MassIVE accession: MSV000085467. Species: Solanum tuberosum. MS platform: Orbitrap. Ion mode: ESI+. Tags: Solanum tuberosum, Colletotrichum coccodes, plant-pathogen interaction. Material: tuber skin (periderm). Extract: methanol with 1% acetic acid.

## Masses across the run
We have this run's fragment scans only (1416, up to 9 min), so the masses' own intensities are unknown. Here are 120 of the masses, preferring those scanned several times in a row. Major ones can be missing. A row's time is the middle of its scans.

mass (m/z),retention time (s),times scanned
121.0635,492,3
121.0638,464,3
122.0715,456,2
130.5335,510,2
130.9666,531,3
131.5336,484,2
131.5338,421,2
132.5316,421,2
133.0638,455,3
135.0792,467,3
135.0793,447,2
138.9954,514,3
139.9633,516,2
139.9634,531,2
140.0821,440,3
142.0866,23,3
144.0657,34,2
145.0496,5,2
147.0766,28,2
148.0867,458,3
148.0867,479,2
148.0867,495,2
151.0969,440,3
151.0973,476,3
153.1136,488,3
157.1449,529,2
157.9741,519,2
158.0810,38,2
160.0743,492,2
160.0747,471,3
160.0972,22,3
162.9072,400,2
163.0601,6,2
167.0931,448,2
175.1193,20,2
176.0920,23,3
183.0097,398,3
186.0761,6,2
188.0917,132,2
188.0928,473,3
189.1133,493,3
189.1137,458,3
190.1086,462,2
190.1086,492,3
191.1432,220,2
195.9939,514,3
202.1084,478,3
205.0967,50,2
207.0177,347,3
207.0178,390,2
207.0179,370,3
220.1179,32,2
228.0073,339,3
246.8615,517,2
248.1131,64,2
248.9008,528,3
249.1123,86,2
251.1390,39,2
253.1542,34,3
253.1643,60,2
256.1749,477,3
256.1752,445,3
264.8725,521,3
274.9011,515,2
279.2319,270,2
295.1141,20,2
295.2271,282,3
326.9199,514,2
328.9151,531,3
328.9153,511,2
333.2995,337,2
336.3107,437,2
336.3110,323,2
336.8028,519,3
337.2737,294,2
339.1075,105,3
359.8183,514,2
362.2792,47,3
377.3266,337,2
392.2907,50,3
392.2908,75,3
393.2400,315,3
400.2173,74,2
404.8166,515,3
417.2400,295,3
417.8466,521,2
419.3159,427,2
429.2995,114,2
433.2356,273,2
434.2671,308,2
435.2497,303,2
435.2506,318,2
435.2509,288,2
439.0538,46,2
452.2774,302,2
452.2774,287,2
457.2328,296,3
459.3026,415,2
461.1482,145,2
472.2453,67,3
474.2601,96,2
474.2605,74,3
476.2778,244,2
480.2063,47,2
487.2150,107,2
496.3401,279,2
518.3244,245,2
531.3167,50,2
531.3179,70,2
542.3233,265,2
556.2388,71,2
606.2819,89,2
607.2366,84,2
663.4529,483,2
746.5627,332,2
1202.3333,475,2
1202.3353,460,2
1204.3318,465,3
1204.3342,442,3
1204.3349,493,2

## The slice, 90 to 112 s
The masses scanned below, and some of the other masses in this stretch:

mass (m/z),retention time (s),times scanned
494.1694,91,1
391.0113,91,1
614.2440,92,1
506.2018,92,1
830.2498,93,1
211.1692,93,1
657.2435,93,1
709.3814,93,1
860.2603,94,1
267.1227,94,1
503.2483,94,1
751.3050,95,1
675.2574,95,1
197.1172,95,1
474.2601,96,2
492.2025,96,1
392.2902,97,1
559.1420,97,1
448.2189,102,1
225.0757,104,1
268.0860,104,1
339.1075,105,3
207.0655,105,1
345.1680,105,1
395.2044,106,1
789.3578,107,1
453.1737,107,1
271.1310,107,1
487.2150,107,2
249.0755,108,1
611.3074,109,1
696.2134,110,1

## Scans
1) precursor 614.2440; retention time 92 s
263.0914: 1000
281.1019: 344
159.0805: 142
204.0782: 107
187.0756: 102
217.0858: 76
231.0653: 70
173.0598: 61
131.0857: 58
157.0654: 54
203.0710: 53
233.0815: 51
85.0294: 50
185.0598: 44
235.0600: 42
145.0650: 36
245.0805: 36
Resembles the [M+NH4]+ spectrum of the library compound (COc1cc(C2c3cc(OC)c(OC4OC(CO)C(O)C(O)C4O)c(OC)c3CC(CO)C2CO)cc(OC)c1O, m/z 600.2651); the precursor differs by +O -H2. Likely C28H36O14, observed as [M+NH4]+. Probably CH2 oxidized to a carbonyl; the site is not known. The scaffold is a hypothesis.
Fragment ions:
m/z 85.0294 C4H5O2+
m/z 131.0857 C10H11+
m/z 145.0650 C10H9O+
m/z 157.0654 C11H9O+
m/z 159.0805 C11H11O+
m/z 173.0598 C11H9O2+
m/z 185.0598 C12H9O2+
m/z 187.0756 C12H11O2+
m/z 203.0710 C12H11O3+
m/z 204.0782 C12H12O3+•
m/z 217.0858 C13H13O3+
m/z 231.0653 C13H11O4+
m/z 233.0815 C13H13O4+
m/z 245.0805 C14H13O4+
m/z 263.0914 C14H15O5+
m/z 281.1019 C14H17O6+

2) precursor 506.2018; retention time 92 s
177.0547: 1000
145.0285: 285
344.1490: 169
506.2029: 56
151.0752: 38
Ion C25H32NO10+, likely [M+H]+ of C25H31NO10; structure open. Confidence 0.97. Likely class: Organooxygen compounds.
Fragment ions:
m/z 145.0285 C9H5O2+
m/z 177.0547 C10H9O3+
m/z 344.1490 C19H22NO5+
m/z 506.2029 C25H32NO10+ (precursor)
Candidates for C25H31NO10 [M+H]+, with the chance of each:
Cimicifugamide, COc1cc(CCNC(=O)C=Cc2ccc(OC3OC(CO)C(O)C(O)C3O)c(OC)c2)ccc1O: 0.28
COc1cc(C=CC(=O)NCCc2ccc(OC3OC(CO)C(O)C(O)C3O)c(OC)c2)ccc1O (in silico): 0.13
none of these: 0.59

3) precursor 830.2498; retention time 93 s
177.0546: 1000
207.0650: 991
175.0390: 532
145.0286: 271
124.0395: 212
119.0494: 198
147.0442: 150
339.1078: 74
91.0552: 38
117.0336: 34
Tentative composition C39H44NO19+. Confidence 0.56.
Fragment ions:
m/z 119.0494 C8H7O+
m/z 124.0395 C6H6NO2+
m/z 145.0286 C9H5O2+
m/z 147.0442 C9H7O2+
m/z 175.0390 C10H7O3+
m/z 177.0546 C10H9O3+
m/z 207.0650 C11H11O4+
m/z 339.1078 C16H19O8+

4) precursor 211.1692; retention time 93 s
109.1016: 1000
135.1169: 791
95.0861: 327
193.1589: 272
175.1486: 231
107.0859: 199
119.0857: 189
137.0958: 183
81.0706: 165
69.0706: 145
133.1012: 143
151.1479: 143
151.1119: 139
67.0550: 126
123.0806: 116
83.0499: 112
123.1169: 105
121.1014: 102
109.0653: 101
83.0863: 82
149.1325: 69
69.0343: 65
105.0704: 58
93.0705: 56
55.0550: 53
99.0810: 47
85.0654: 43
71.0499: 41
Composition C13H23O2+; not identified further. Confidence 1.00.
Fragment ions:
m/z 55.0550 C4H7+
m/z 67.0550 C5H7+
m/z 69.0343 C4H5O+
m/z 69.0706 C5H9+
m/z 71.0499 C4H7O+
m/z 81.0706 C6H9+
m/z 83.0499 C5H7O+
m/z 83.0863 C6H11+
m/z 85.0654 C5H9O+
m/z 93.0705 C7H9+
m/z 95.0861 C7H11+
m/z 99.0810 C6H11O+
m/z 105.0704 C8H9+
m/z 107.0859 C8H11+
m/z 109.0653 C7H9O+
m/z 109.1016 C8H13+
m/z 121.1014 C9H13+
m/z 123.0806 C8H11O+
m/z 123.1169 C9H15+
m/z 133.1012 C10H13+
m/z 135.1169 C10H15+
m/z 137.0958 C9H13O+
m/z 149.1325 C11H17+
m/z 151.1119 C10H15O+
m/z 151.1479 C11H19+
m/z 175.1486 C13H19+
m/z 193.1589 C13H21O+

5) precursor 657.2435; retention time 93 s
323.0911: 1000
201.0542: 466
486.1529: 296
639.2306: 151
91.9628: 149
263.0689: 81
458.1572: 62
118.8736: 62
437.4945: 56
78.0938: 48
Ion C36H37N2O10+, likely [M+H]+ of C36H36N2O10; structure open. Confidence 0.96.
Fragment ions:
m/z 201.0542 C12H9O3+
m/z 323.0911 C19H15O5+
Candidates for C36H36N2O10 [M+H]+, with the chance of each:
COc1cc(C2c3cc(O)c(OC)cc3C=C(C(=O)NCC(O)c3ccc(O)cc3)C2C(=O)NCC(O)c2ccc(O)cc2)ccc1O (in silico): 0.09
COc1cc(C2Oc3c(OC)cc(C=CC(=O)NCC(O)c4ccc(O)cc4)cc3C2C(=O)NCC(O)c2ccc(O)cc2)ccc1O (in silico): 0.04
none of these: 0.87

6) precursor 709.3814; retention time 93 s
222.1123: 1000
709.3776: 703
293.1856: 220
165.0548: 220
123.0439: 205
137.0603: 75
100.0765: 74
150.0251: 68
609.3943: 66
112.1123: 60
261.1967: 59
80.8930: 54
Ion C38H53N4O9+, likely [M+H]+ of C38H52N4O9; structure open. Confidence 0.78.
Fragment ions:
m/z 100.0765 C5H10NO+
m/z 112.1123 C7H14N+
m/z 123.0439 C7H7O2+
m/z 137.0603 C8H9O2+
m/z 165.0548 C9H9O3+
m/z 222.1123 C12H16NO3+
m/z 261.1967 C16H25N2O+
m/z 293.1856 C16H25N2O3+
m/z 609.3943 C36H53N2O6+
m/z 709.3776 C38H53N4O9+ (precursor)

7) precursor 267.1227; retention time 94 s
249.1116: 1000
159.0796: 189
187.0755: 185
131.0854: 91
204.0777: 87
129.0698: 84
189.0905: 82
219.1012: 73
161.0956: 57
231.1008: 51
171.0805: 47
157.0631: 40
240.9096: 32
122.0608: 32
Ion C14H19O5+, likely [M+H]+ of C14H18O5; structure open. Confidence 0.94.
Fragment ions:
m/z 129.0698 C10H9+
m/z 131.0854 C10H11+
m/z 161.0956 C11H13O+
m/z 171.0805 C12H11O+
m/z 187.0755 C12H11O2+
m/z 189.0905 C12H13O2+
m/z 219.1012 C13H15O3+
m/z 231.1008 C14H15O3+
m/z 249.1116 C14H17O4+

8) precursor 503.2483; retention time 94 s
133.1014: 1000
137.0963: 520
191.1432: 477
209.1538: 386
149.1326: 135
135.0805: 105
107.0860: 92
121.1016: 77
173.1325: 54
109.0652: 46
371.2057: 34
Ion C24H39O11+, likely [M+H]+ of C24H38O11; structure open. Confidence 0.99. Likely class: Fatty Acyls.
Fragment ions:
m/z 107.0860 C8H11+
m/z 109.0652 C7H9O+
m/z 121.1016 C9H13+
m/z 133.1014 C10H13+
m/z 135.0805 C9H11O+
m/z 137.0963 C9H13O+
m/z 149.1326 C11H17+
m/z 173.1325 C13H17+
m/z 191.1432 C13H19O+
m/z 209.1538 C13H21O2+
Candidates for C24H38O11 [M+H]+, with the chance of each:
Eriojaposide A, CC1=CC(=O)CC(C)(C)C1C=CC(C)OC1OC(COC2OCC(O)C(O)C2O)C(O)C(O)C1O: 0.27
CC1=CC(=O)CC(C)(C)C1C=CC(C)OC1OC(COC2OC(CO)C(O)C2O)C(O)C(O)C1O: 0.10
3-Oxo-alpha-ionol 9-[apiosyl-(1->6)-glucoside], CC1=CC(=O)CC(C)(C)C1C=CC(C)OC1OC(COC2OCC(O)(CO)C2O)C(O)C(O)C1O: 0.08
none of these: 0.55

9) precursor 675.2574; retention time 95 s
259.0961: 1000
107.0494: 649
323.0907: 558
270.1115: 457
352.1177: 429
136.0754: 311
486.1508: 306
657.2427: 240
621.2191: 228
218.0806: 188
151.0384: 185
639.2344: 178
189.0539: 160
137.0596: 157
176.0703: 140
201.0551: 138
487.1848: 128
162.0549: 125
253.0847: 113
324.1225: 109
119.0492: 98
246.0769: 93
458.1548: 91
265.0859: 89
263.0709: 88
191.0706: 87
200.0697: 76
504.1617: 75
Neutral losses: 2 H2O to 639.2344. No confident formula. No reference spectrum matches.

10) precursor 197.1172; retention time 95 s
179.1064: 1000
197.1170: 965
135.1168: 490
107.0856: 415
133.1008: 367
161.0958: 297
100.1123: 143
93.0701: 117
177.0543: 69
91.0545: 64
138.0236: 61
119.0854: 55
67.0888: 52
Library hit: Loliolide; C11H16O3; [M+H]+; CC1(C)CC(O)CC2(C)OC(=O)C=C12. Stereochemistry is not determined. Class: Benzofurans.
Fragment ions:
m/z 91.0545 C7H7+
m/z 93.0701 C7H9+
m/z 107.0856 C8H11+
m/z 119.0854 C9H11+
m/z 133.1008 C10H13+
m/z 135.1168 C10H15+
m/z 161.0958 C11H13O+
m/z 179.1064 C11H15O2+
m/z 197.1170 C11H17O3+ (precursor)

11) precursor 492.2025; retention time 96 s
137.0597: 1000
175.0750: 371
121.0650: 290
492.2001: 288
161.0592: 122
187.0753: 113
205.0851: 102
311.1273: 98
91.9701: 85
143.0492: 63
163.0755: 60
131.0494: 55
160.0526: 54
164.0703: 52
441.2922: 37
Tentative composition C28H30NO7+. Confidence 0.83.
Fragment ions:
m/z 121.0650 C8H9O+
m/z 131.0494 C9H7O+
m/z 137.0597 C8H9O2+
m/z 143.0492 C10H7O+
m/z 161.0592 C10H9O2+
m/z 163.0755 C10H11O2+
m/z 164.0703 C9H10NO2+
m/z 175.0750 C11H11O2+
m/z 187.0753 C12H11O2+
m/z 205.0851 C12H13O3+
m/z 311.1273 C19H19O4+
m/z 492.2001 C28H30NO7+ (precursor)

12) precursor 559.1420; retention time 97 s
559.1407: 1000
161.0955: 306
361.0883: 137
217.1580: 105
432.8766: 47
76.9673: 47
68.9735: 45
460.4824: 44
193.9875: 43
Ion C25H28NaO13+, likely [M+Na]+ of C25H28O13; structure open. A better scan would help confirm this. Confidence 0.91.
Fragment ions:
m/z 161.0955 C11H13O+
m/z 361.0883 C16H18NaO8+
m/z 559.1407 C25H28NaO13+ (precursor)
Candidates for C25H28O13 [M+Na]+, with the chance of each:
COc1cc(C=CC(=O)OCC2OC(Oc3c(OC)cc(C(=O)O)cc3OC)C(O)C(O)C2O)ccc1O (in silico): 0.07
COc1cc(C(=O)OCC2OC3c4c(cc(OC)c(OC)c4OC)C(=O)OC3C(O)C2O)cc(OC)c1O: 0.07
COc1cc(C(=O)OCC2OC(Oc3ccc(O)c4c3C(O)CCC4=O)C(O)C(O)C2O)cc(OC)c1O: 0.06
none of these: 0.80

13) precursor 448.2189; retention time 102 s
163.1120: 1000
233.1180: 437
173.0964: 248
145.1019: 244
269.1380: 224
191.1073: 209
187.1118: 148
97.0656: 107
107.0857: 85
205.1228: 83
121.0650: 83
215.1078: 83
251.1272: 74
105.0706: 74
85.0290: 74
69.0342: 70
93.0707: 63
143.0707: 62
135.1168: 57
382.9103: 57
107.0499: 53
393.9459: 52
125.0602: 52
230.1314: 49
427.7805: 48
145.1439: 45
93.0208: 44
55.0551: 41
Ion C20H34NO10+, likely [M+NH4]+ of C20H30O10; structure open. Confidence 0.96.
Fragment ions:
m/z 55.0551 C4H7+
m/z 69.0342 C4H5O+
m/z 85.0290 C4H5O2+
m/z 93.0707 C7H9+
m/z 97.0656 C6H9O+
m/z 105.0706 C8H9+
m/z 107.0499 C7H7O+
m/z 107.0857 C8H11+
m/z 121.0650 C8H9O+
m/z 125.0602 C7H9O2+
m/z 135.1168 C10H15+
m/z 143.0707 C7H11O3+
m/z 145.1019 C11H13+
m/z 163.1120 C11H15O+
m/z 173.0964 C12H13O+
m/z 187.1118 C13H15O+
m/z 191.1073 C12H15O2+
m/z 205.1228 C13H17O2+
m/z 215.1078 C14H15O2+
m/z 233.1180 C14H17O3+
m/z 251.1272 C14H19O4+
m/z 269.1380 C14H21O5+
Candidates for C20H30O10 [M+NH4]+, with the chance of each:
CC(C=CC(=O)O)=CC=CCC(OC1OC(CO)C(O)C(O)C1O)C(C)CC(=O)O: 0.41
none of these: 0.59

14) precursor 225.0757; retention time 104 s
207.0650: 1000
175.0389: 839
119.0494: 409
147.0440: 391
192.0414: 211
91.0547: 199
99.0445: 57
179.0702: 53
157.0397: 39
C11H12O5, seen as [M+H]+. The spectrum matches Sinapic acid, COc1cc(C=CC(=O)O)cc(OC)c1O (MSI level 2). Stereochemistry is not determined. Compound class: Phenylpropanoids and polyketides > Cinnamic acids and derivatives.
Fragment ions:
m/z 91.0547 C7H7+ benzyl/tropylium
m/z 119.0494 C8H7O+
m/z 147.0440 C9H7O2+ coumaroyl acylium
m/z 175.0389 C10H7O3+
m/z 179.0702 C10H11O3+
m/z 192.0414 C10H8O4+•
m/z 207.0650 C11H11O4+

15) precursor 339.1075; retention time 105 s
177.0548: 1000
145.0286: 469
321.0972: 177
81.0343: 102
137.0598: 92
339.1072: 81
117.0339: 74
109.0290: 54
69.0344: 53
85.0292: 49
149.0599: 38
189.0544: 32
Composition C16H19O8+; not identified further. Confidence 1.00. Likely class: Cinnamic acids and derivatives.
Fragment ions:
m/z 69.0344 C4H5O+
m/z 81.0343 C5H5O+
m/z 85.0292 C4H5O2+
m/z 109.0290 C6H5O2+
m/z 117.0339 C8H5O+
m/z 137.0598 C8H9O2+
m/z 145.0286 C9H5O2+
m/z 177.0548 C10H9O3+
m/z 321.0972 C16H17O7+
m/z 339.1072 C16H19O8+ (precursor)

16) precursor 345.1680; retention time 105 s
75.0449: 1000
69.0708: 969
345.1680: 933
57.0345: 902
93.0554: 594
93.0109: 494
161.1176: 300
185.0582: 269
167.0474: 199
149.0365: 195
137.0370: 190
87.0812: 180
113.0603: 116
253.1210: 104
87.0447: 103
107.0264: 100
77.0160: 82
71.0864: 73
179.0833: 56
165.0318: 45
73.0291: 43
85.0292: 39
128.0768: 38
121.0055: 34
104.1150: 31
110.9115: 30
By mass alone: 113.0603 C6H9O2+, 93.0554 C3H9O3+, 87.0812 C5H11O+, 87.0447 C4H7O2+, 75.0449 C3H7O2+, 71.0864 C5H11+, 69.0708 C5H9+, 57.0345 C3H5O+. Ranked ion formulas (unconfirmed): C13H30O8P+, score 0.13. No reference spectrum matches.

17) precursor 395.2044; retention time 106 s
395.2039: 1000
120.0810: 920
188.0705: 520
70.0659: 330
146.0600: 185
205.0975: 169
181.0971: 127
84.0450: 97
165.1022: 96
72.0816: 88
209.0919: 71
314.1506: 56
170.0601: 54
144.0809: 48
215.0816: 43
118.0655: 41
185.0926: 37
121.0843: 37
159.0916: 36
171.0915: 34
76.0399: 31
By mass alone: 144.0809 C10H10N+, 120.0810 C8H10N+, 84.0450 C4H6NO+, 72.0816 C4H10N+, 70.0659 C4H8N+. No confident formula. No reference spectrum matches.

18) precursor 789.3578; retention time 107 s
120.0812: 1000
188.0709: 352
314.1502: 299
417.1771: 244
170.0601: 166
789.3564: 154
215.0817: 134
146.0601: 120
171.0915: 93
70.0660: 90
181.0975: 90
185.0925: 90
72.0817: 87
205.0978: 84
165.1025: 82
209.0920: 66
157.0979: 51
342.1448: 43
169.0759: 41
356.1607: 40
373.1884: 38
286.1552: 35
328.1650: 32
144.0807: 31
By mass alone: 171.0915 C11H11N2+, 120.0812 C8H10N+, 72.0817 C4H10N+, 70.0660 C4H8N+. No confident formula. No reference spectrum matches.

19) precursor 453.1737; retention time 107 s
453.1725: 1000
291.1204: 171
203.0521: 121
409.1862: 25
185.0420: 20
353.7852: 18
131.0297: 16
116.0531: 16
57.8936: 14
Ion C20H30NaO10+, likely [M+Na]+ of C20H30O10; structure open. Confidence 0.96.
Fragment ions:
m/z 185.0420 C6H10NaO5+
m/z 203.0521 C6H12NaO6+
m/z 291.1204 C14H20NaO5+
m/z 409.1862 C19H30NaO8+
m/z 453.1725 C20H30NaO10+ (precursor)

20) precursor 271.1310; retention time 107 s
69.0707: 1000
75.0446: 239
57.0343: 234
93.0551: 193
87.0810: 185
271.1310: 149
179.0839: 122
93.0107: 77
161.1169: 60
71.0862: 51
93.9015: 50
By mass alone: 93.0551 C3H9O3+, 87.0810 C5H11O+, 75.0446 C3H7O2+, 71.0862 C5H11+, 69.0707 C5H9+, 57.0343 C3H5O+. Ranked ion formulas (unconfirmed): C10H24O6P+, score 0.47. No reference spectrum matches.

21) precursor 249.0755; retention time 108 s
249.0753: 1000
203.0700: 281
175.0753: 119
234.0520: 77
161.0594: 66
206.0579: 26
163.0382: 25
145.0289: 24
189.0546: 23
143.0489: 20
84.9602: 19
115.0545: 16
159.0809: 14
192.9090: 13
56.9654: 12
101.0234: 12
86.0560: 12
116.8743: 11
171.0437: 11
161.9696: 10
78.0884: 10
Ion C13H13O5+, likely [M+H]+ of C13H12O5; structure open. Confidence 0.95.
Fragment ions:
m/z 101.0234 C4H5O3+
m/z 115.0545 C9H7+
m/z 143.0489 C10H7O+
m/z 145.0289 C9H5O2+
m/z 159.0809 C11H11O+
m/z 161.0594 C10H9O2+
m/z 175.0753 C11H11O2+
m/z 189.0546 C11H9O3+
m/z 203.0700 C12H11O3+
m/z 234.0520 C12H10O5+•
m/z 249.0753 C13H13O5+ (precursor)

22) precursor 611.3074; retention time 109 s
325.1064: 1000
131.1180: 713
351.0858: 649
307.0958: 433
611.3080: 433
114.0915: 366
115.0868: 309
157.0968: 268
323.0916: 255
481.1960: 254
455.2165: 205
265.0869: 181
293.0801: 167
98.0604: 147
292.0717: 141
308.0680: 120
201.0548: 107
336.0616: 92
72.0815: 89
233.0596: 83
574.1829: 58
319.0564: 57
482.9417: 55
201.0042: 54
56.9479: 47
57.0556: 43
Ion C32H43N4O8+, likely [M+H]+ of C32H42N4O8; structure open. Confidence 0.93.
Fragment ions:
m/z 72.0815 C4H10N+
m/z 98.0604 C5H8NO+
m/z 114.0915 C6H12NO+
m/z 115.0868 C5H11N2O+
m/z 131.1180 C6H15N2O+
m/z 157.0968 C7H13N2O2+
m/z 201.0042 C7H5O7+
m/z 201.0548 C12H9O3+
m/z 233.0596 C16H9O2+
m/z 265.0869 C17H13O3+
m/z 292.0717 C16H10N3O3+
m/z 308.0680 C16H10N3O4+
m/z 336.0616 C17H10N3O5+
m/z 481.1960 C26H29N2O7+
m/z 611.3080 C32H43N4O8+ (precursor)
Candidates for C32H42N4O8 [M+H]+, with the chance of each:
COc1cc(C2Oc3c(OC)cc(C=CC(=O)NCCCCNC(C)=O)cc3C2C(=O)NCCCCNC(C)=O)ccc1O (in silico): 0.22
none of these: 0.78

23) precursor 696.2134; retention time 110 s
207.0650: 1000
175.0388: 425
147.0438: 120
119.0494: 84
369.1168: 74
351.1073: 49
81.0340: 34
Tentative composition C31H38NO17+. Confidence 0.74.
Fragment ions:
m/z 119.0494 C8H7O+
m/z 147.0438 C9H7O2+
m/z 175.0388 C10H7O3+
m/z 207.0650 C11H11O4+
m/z 351.1073 C17H19O8+
m/z 369.1168 C17H21O9+

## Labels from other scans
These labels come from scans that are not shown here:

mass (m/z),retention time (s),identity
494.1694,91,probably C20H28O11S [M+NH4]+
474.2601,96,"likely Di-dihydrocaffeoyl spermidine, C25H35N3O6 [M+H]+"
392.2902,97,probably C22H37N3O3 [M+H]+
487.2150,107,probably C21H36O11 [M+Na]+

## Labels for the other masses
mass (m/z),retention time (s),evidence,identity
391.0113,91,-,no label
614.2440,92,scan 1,probably C28H36O14 [M+NH4]+
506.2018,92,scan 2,probably C25H31NO10 [M+H]+
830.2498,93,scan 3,tentatively C39H44NO19+
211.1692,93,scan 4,C13H23O2+
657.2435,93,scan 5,probably C36H36N2O10 [M+H]+
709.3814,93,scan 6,probably C38H52N4O9 [M+H]+
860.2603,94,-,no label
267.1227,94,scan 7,probably C14H18O5 [M+H]+
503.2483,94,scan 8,probably C24H38O11 [M+H]+
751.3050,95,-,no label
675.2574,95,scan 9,no label
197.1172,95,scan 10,"putatively Loliolide, C11H16O3 [M+H]+"
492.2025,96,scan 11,tentatively C28H30NO7+
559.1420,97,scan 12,probably C25H28O13 [M+Na]+
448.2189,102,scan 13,probably C20H30O10 [M+NH4]+
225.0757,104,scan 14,"putatively Sinapic acid, C11H12O5 [M+H]+"
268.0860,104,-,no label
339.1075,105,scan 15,C16H19O8+
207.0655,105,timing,probably [M+H-H2O]+ of the molecule that gives 225.0757 (putatively Sinapic acid)
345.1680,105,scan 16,no label
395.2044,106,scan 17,no label
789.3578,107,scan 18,no label
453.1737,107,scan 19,probably C20H30O10 [M+Na]+
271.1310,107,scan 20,no label
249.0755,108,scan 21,probably C13H12O5 [M+H]+
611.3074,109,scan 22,probably C32H42N4O8 [M+H]+
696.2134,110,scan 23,tentatively C31H38NO17+

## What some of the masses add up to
- At 104 s, 2 masses probably come from one molecule, putatively Sinapic acid (C11H12O5): 225.0757 [M+H]+ and 207.0655 [M+H-H2O]+.